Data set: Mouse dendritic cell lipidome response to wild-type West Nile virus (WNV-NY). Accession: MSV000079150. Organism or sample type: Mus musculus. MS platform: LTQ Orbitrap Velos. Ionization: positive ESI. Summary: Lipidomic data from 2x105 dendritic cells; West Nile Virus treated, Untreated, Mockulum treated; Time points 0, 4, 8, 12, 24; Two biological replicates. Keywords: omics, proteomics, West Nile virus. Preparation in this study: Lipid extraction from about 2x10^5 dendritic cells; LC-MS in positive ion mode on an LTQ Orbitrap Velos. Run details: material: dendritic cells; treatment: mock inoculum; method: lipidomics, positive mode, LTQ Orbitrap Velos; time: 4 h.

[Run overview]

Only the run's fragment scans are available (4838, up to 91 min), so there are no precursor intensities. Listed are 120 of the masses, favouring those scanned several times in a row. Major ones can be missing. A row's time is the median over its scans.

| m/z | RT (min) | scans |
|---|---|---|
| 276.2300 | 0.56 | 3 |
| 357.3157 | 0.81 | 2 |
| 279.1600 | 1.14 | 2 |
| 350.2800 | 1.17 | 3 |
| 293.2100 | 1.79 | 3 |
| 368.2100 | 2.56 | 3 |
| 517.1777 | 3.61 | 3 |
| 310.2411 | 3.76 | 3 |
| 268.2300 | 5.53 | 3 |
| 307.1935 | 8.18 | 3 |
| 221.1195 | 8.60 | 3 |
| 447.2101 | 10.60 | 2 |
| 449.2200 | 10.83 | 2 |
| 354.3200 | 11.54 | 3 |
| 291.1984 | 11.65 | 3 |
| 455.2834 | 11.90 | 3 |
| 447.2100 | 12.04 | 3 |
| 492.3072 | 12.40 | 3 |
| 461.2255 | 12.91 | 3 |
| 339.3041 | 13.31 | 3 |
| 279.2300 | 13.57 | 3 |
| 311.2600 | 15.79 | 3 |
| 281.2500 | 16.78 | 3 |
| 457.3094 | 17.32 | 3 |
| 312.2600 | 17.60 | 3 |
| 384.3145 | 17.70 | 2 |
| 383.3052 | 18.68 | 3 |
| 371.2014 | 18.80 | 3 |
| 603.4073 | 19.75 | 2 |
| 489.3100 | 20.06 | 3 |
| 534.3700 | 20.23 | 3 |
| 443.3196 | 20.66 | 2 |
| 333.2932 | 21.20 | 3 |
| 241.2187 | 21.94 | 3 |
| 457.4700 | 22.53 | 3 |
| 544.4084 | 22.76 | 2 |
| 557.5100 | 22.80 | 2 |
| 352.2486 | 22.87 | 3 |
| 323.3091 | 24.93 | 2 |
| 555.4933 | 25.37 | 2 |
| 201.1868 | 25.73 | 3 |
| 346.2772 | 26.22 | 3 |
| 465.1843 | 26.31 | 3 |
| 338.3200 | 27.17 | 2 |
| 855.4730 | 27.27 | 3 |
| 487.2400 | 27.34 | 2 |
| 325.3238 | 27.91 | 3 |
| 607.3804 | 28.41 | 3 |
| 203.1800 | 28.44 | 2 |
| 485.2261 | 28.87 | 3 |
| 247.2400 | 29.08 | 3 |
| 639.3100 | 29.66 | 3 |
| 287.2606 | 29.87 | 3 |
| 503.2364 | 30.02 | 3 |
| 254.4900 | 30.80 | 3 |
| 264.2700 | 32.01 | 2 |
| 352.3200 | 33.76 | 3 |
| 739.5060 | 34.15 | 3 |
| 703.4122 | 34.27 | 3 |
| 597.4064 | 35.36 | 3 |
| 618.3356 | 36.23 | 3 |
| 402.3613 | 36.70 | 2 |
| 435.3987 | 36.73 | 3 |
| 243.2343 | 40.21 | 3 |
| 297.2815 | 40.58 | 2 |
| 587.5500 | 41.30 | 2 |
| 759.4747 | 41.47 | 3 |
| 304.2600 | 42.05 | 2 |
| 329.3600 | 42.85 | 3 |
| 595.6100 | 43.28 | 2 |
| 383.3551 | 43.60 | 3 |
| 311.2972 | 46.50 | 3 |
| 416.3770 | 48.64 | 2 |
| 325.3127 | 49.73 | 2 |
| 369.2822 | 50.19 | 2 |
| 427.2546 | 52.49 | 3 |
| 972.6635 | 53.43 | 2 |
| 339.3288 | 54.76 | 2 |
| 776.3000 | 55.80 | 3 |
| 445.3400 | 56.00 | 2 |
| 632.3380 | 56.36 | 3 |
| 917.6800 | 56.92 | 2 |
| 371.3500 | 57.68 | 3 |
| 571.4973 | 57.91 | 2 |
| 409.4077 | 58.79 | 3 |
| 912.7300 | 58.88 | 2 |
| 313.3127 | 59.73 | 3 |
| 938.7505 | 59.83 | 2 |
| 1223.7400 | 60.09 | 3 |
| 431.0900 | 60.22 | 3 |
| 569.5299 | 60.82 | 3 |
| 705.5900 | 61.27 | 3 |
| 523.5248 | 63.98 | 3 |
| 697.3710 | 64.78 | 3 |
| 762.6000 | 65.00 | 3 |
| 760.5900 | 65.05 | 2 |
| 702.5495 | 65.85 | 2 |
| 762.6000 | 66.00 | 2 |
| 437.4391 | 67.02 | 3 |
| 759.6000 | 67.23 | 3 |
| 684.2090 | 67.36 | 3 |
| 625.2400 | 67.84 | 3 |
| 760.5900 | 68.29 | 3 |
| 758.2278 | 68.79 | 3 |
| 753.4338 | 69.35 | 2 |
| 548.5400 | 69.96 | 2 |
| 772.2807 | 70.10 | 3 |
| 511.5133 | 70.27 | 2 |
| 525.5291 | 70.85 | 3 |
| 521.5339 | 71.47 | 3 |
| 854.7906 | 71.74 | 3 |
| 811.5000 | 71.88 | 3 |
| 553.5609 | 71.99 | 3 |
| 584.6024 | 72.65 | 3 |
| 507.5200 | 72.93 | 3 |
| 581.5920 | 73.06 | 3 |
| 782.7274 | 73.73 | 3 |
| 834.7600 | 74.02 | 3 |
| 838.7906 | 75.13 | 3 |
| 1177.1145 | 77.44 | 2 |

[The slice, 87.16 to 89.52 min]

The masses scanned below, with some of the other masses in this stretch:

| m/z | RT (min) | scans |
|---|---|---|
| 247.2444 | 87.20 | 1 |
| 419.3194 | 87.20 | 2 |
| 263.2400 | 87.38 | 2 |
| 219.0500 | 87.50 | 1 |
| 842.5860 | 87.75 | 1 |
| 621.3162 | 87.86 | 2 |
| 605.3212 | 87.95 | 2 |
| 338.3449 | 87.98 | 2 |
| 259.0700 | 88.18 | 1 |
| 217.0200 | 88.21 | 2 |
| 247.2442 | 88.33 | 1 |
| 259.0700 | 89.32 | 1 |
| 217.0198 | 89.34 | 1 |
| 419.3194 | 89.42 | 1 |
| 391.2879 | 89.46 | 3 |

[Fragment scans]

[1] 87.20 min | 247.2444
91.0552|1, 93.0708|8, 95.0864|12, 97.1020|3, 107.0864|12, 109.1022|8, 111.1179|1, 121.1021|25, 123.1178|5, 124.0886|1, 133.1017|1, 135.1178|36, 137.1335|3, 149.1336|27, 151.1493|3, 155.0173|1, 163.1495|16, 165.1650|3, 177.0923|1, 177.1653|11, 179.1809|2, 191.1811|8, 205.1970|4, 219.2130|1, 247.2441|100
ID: Composition C18H31+; not identified further. Estimated probability 1.00.
Fragment ions:
247.2441 precursor
205.1970 C15H25+ (C3H6 lost)
191.1811 C14H23+ (C4H8 lost)
179.1809 C13H23+ (C5H8 lost)
177.1653 C13H21+ (C5H10 lost)
165.1650 C12H21+ (C6H10 lost)
163.1495 C12H19+ (C6H12 lost)
151.1493 C11H19+ (C7H12 lost)
149.1336 C11H17+ (C7H14 lost)
137.1335 C10H17+ (C8H14 lost)
135.1178 C10H15+ (C8H16 lost)
123.1178 C9H15+ (C9H16 lost)
121.1021 C9H13+ (C9H18 lost)
109.1022 C8H13+ (C10H18 lost)
107.0864 C8H11+ (C10H20 lost)
97.1020 C7H13+ (C11H18 lost)
95.0864 C7H11+ (C11H20 lost)
93.0708 C7H9+ (C11H22 lost)

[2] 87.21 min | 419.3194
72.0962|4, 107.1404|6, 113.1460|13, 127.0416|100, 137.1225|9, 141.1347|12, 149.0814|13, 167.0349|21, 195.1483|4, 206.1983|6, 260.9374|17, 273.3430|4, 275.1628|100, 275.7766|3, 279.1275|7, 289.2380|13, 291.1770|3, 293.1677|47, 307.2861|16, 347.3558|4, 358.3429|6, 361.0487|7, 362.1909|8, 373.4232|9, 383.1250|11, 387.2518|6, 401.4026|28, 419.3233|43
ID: C26H43O4+; most likely C26H42O4 as [M+H]+. No structure assigned. Some main peaks are unassigned, so the spectrum may be mixed.

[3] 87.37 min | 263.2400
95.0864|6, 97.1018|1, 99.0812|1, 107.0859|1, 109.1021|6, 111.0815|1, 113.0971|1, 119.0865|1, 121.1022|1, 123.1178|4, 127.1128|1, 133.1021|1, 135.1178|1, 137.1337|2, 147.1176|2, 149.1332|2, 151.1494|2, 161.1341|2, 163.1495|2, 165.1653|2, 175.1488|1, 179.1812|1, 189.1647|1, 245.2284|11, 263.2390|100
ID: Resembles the [M+H-H2O]+ spectrum of FA 14:1 (m/z 209.1900); the precursor differs by +C4H6. Ion formula C18H31O+. The link is tentative.
Fragment ions:
263.2390 precursor
245.2284 C18H29+ (H2O lost)
189.1647 C14H21+ (C4H10O lost)
179.1812 C13H23+ (C5H8O lost)
175.1488 C13H19+ (C5H12O lost)
165.1653 C12H21+ (C6H10O lost)
163.1495 C12H19+ (C6H12O lost)
161.1341 C12H17+ (C6H14O lost)
151.1494 C11H19+ (C7H12O lost)
149.1332 C11H17+ (C7H14O lost)
147.1176 C11H15+ (C7H16O lost)
137.1337 C10H17+ (C8H14O lost)
135.1178 C10H15+ (C8H16O lost)
133.1021 C10H13+ (C8H18O lost)
127.1128 C8H15O+ (C10H16 lost)
123.1178 C9H15+ (C9H16O lost)
121.1022 C9H13+ (C9H18O lost)
113.0971 C7H13O+ (C11H18 lost)
111.0815 C7H11O+ (C11H20 lost)
109.1021 C8H13+ (C10H18O lost)
107.0859 C8H11+ (C10H20O lost)
99.0812 C6H11O+ (C12H20 lost)
97.1018 C7H13+ (C11H18O lost)
95.0864 C7H11+ (C11H20O lost)

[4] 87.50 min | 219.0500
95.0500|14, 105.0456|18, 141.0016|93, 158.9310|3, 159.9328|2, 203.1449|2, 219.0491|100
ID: C12H11O2S+; most likely C12H10O2S as [M+H]+. No structure assigned. Estimated probability 0.98.
Fragment ions:
219.0491 precursor
141.0016 C6H5O2S+ (C6H6 lost)
95.0500 C6H7O+ (C6H4OS lost)
Ranked candidates for C12H10O2S [M+H]+:
Diphenylsulfone, O=S(=O)(c1ccccc1)c1ccccc1: 44%
not listed: 56%

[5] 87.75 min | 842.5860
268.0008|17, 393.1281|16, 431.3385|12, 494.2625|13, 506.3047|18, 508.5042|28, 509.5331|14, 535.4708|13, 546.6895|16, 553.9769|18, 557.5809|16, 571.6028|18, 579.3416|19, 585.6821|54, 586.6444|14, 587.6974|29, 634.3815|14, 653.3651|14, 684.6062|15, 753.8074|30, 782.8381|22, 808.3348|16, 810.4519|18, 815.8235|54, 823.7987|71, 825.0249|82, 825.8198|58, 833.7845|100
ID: Tentative composition C50H76N5O6+. This ion alone may not settle the call. Some main peaks are unassigned, so the spectrum may be mixed.

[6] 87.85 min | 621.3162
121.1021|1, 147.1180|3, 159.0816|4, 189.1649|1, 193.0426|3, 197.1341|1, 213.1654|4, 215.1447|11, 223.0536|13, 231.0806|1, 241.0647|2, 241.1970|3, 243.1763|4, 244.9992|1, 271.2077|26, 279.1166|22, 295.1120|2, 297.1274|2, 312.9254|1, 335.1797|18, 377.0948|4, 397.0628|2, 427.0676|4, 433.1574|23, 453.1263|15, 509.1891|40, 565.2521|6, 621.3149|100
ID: C33H51O7P2+; most likely C33H50O7P2 as [M+H]+. No structure assigned. Estimated probability 0.96. Class: Benzene and substituted derivatives.
Fragment ions:
621.3149 precursor
565.2521 C29H43O7P2+ (C4H8 lost)
509.1891 C25H35O7P2+ (C8H16 lost)
453.1263 C21H27O7P2+ (C12H24 lost)
433.1574 C19H31O7P2+ (C14H20 lost)
397.0628 C17H19O7P2+
377.0948 C15H23O7P2+
335.1797 C19H28O3P+
297.1274 C15H22O4P+
295.1120 C15H20O4P+
279.1166 C15H20O3P+
271.2077 C19H27O+
243.1763 C17H23O+
241.1970 C18H25+
241.0647 C11H14O4P+
223.0536 C11H12O3P+
215.1447 C15H19O+
213.1654 C16H21+
159.0816 C11H11O+
147.1180 C11H15+

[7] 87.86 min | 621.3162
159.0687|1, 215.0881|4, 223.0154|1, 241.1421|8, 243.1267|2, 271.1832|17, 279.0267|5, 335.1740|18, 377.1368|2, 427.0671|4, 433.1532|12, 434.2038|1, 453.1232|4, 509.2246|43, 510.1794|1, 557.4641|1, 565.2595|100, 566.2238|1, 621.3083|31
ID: Composition C33H51O7P2+; not identified further. This scan alone may not settle the call.

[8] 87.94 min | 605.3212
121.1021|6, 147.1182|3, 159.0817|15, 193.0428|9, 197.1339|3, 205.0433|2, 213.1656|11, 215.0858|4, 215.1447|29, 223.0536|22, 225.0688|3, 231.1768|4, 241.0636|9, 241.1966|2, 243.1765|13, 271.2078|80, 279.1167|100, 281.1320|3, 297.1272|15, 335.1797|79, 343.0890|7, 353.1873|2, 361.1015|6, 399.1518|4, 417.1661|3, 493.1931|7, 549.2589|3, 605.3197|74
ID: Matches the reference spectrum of Bis (2,4-di-tert-butylphenyl) pentaerythritol diphosphite. Formula C33H50O6P2, ion [M+H]+, structure CC(C)(C)c1ccc(OP2OCC3(CO2)COP(Oc2ccc(C(C)(C)C)cc2C(C)(C)C)OC3)c(C(C)(C)C)c1.
Fragment ions:
605.3197 precursor
335.1797 C19H28O3P+
279.1167 C15H20O3P+
271.2078 C19H27O+
243.1765 C17H23O+
223.0536 C11H12O3P+
215.1447 C15H19O+
213.1656 C16H21+
159.0817 C11H11O+

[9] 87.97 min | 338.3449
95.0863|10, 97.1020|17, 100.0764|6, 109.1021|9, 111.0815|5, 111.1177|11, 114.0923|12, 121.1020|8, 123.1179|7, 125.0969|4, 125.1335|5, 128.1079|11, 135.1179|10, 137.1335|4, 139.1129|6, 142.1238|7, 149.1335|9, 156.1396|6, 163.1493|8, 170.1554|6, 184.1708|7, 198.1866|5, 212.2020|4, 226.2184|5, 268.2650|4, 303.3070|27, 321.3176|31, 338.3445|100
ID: C22H44NO+; most likely C22H43NO as [M+H]+. No structure assigned. Estimated probability 0.98. Class: Fatty Acyls.
Fragment ions:
338.3445 precursor
321.3176 C22H41O+ (NH3 lost)
303.3070 C22H39+ (H2O + NH3 lost)
268.2650 C17H34NO+ (C5H10 lost)
226.2184 C14H28NO+ (C8H16 lost)
212.2020 C13H26NO+ (C9H18 lost)
198.1866 C12H24NO+ (C10H20 lost)
184.1708 C11H22NO+ (C11H22 lost)
170.1554 C10H20NO+ (C12H24 lost)
163.1493 C12H19+
156.1396 C9H18NO+ (C13H26 lost)
149.1335 C11H17+
142.1238 C8H16NO+ (C14H28 lost)
139.1129 C9H15O+ (C13H29N lost)
137.1335 C10H17+
135.1179 C10H15+
128.1079 C7H14NO+
125.1335 C9H17+
125.0969 C8H13O+
123.1179 C9H15+
121.1020 C9H13+
114.0923 C6H12NO+
111.1177 C8H15+
111.0815 C7H11O+
109.1021 C8H13+
100.0764 C5H10NO+
97.1020 C7H13+
95.0863 C7H11+

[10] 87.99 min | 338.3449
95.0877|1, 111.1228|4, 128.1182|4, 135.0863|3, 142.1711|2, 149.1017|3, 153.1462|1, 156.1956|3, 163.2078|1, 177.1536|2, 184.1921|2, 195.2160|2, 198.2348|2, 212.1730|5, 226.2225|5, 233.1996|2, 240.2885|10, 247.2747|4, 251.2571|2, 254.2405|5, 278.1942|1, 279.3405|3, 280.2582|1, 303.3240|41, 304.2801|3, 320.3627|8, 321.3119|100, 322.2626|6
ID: Composition C22H44NO+; not identified further. This scan alone may not settle the call. Some main peaks are unassigned, so the spectrum may be mixed.

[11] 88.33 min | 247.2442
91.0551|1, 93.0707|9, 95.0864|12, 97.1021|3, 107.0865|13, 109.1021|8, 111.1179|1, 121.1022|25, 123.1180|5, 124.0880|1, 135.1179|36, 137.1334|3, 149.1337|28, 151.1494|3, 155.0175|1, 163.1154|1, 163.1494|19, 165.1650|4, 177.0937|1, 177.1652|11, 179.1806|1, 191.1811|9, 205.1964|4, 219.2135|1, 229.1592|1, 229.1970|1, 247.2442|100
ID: Composition C18H31+; not identified further. Estimated probability 1.00.
Fragment ions:
247.2442 precursor
205.1964 C15H25+ (C3H6 lost)
191.1811 C14H23+ (C4H8 lost)
177.1652 C13H21+ (C5H10 lost)
165.1650 C12H21+ (C6H10 lost)
163.1494 C12H19+ (C6H12 lost)
151.1494 C11H19+ (C7H12 lost)
149.1337 C11H17+ (C7H14 lost)
137.1334 C10H17+ (C8H14 lost)
135.1179 C10H15+ (C8H16 lost)
123.1180 C9H15+ (C9H16 lost)
121.1022 C9H13+ (C9H18 lost)
109.1021 C8H13+ (C10H18 lost)
107.0865 C8H11+ (C10H20 lost)
97.1021 C7H13+ (C11H18 lost)
95.0864 C7H11+ (C11H20 lost)
93.0707 C7H9+ (C11H22 lost)

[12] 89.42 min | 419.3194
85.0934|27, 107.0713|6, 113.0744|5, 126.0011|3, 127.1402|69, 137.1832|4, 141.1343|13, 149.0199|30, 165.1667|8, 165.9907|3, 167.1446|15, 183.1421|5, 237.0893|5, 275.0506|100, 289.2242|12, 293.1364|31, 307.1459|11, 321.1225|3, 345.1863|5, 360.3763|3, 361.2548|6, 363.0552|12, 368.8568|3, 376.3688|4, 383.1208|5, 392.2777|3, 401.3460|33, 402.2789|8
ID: Tentative composition C26H43O4+. Some main peaks are unassigned, so the spectrum may be mixed.

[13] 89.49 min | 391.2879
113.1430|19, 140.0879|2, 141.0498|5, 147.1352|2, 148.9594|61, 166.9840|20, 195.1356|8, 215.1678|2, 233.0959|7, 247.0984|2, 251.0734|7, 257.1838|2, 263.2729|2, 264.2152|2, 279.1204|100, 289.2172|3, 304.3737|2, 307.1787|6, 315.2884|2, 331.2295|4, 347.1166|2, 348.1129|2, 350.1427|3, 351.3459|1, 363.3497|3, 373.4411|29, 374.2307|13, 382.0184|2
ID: Tentative composition C24H39O4+. Some main peaks are unassigned, so the spectrum may be mixed.

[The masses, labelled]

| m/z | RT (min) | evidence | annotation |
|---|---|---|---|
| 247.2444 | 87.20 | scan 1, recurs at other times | C18H31+ (perhaps background, or a peak's tail) |
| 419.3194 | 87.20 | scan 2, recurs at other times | probably C26H42O4 [M+H]+ (the spectrum may be mixed) (perhaps background, or a peak's tail) |
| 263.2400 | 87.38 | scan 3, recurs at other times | C18H31O+ (perhaps background, or a peak's tail) |
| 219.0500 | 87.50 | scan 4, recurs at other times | probably C12H10O2S [M+H]+ (perhaps background, or a peak's tail) |
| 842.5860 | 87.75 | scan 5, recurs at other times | tentatively C50H76N5O6+ (the spectrum may be mixed) (perhaps background, or a peak's tail) |
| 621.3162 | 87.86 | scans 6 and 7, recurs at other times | probably C33H50O7P2 [M+H]+ (perhaps background, or a peak's tail) |
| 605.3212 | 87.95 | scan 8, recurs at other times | putatively Bis (2,4-di-tert-butylphenyl) pentaerythritol diphosphite, C33H50O6P2 [M+H]+, usually a lab contaminant (perhaps background, or a peak's tail) |
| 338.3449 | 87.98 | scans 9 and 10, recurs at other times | probably C22H43NO [M+H]+ (perhaps background, or a peak's tail) |
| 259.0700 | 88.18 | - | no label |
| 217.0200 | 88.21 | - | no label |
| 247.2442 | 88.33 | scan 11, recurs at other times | C18H31+ (perhaps background, or a peak's tail) |
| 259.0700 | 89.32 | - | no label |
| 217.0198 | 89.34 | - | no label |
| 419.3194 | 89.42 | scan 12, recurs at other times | tentatively C26H43O4+ (the spectrum may be mixed) (perhaps background, or a peak's tail) |
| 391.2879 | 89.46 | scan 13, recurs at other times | tentatively C24H39O4+ (the spectrum may be mixed) (perhaps background, or a peak's tail) |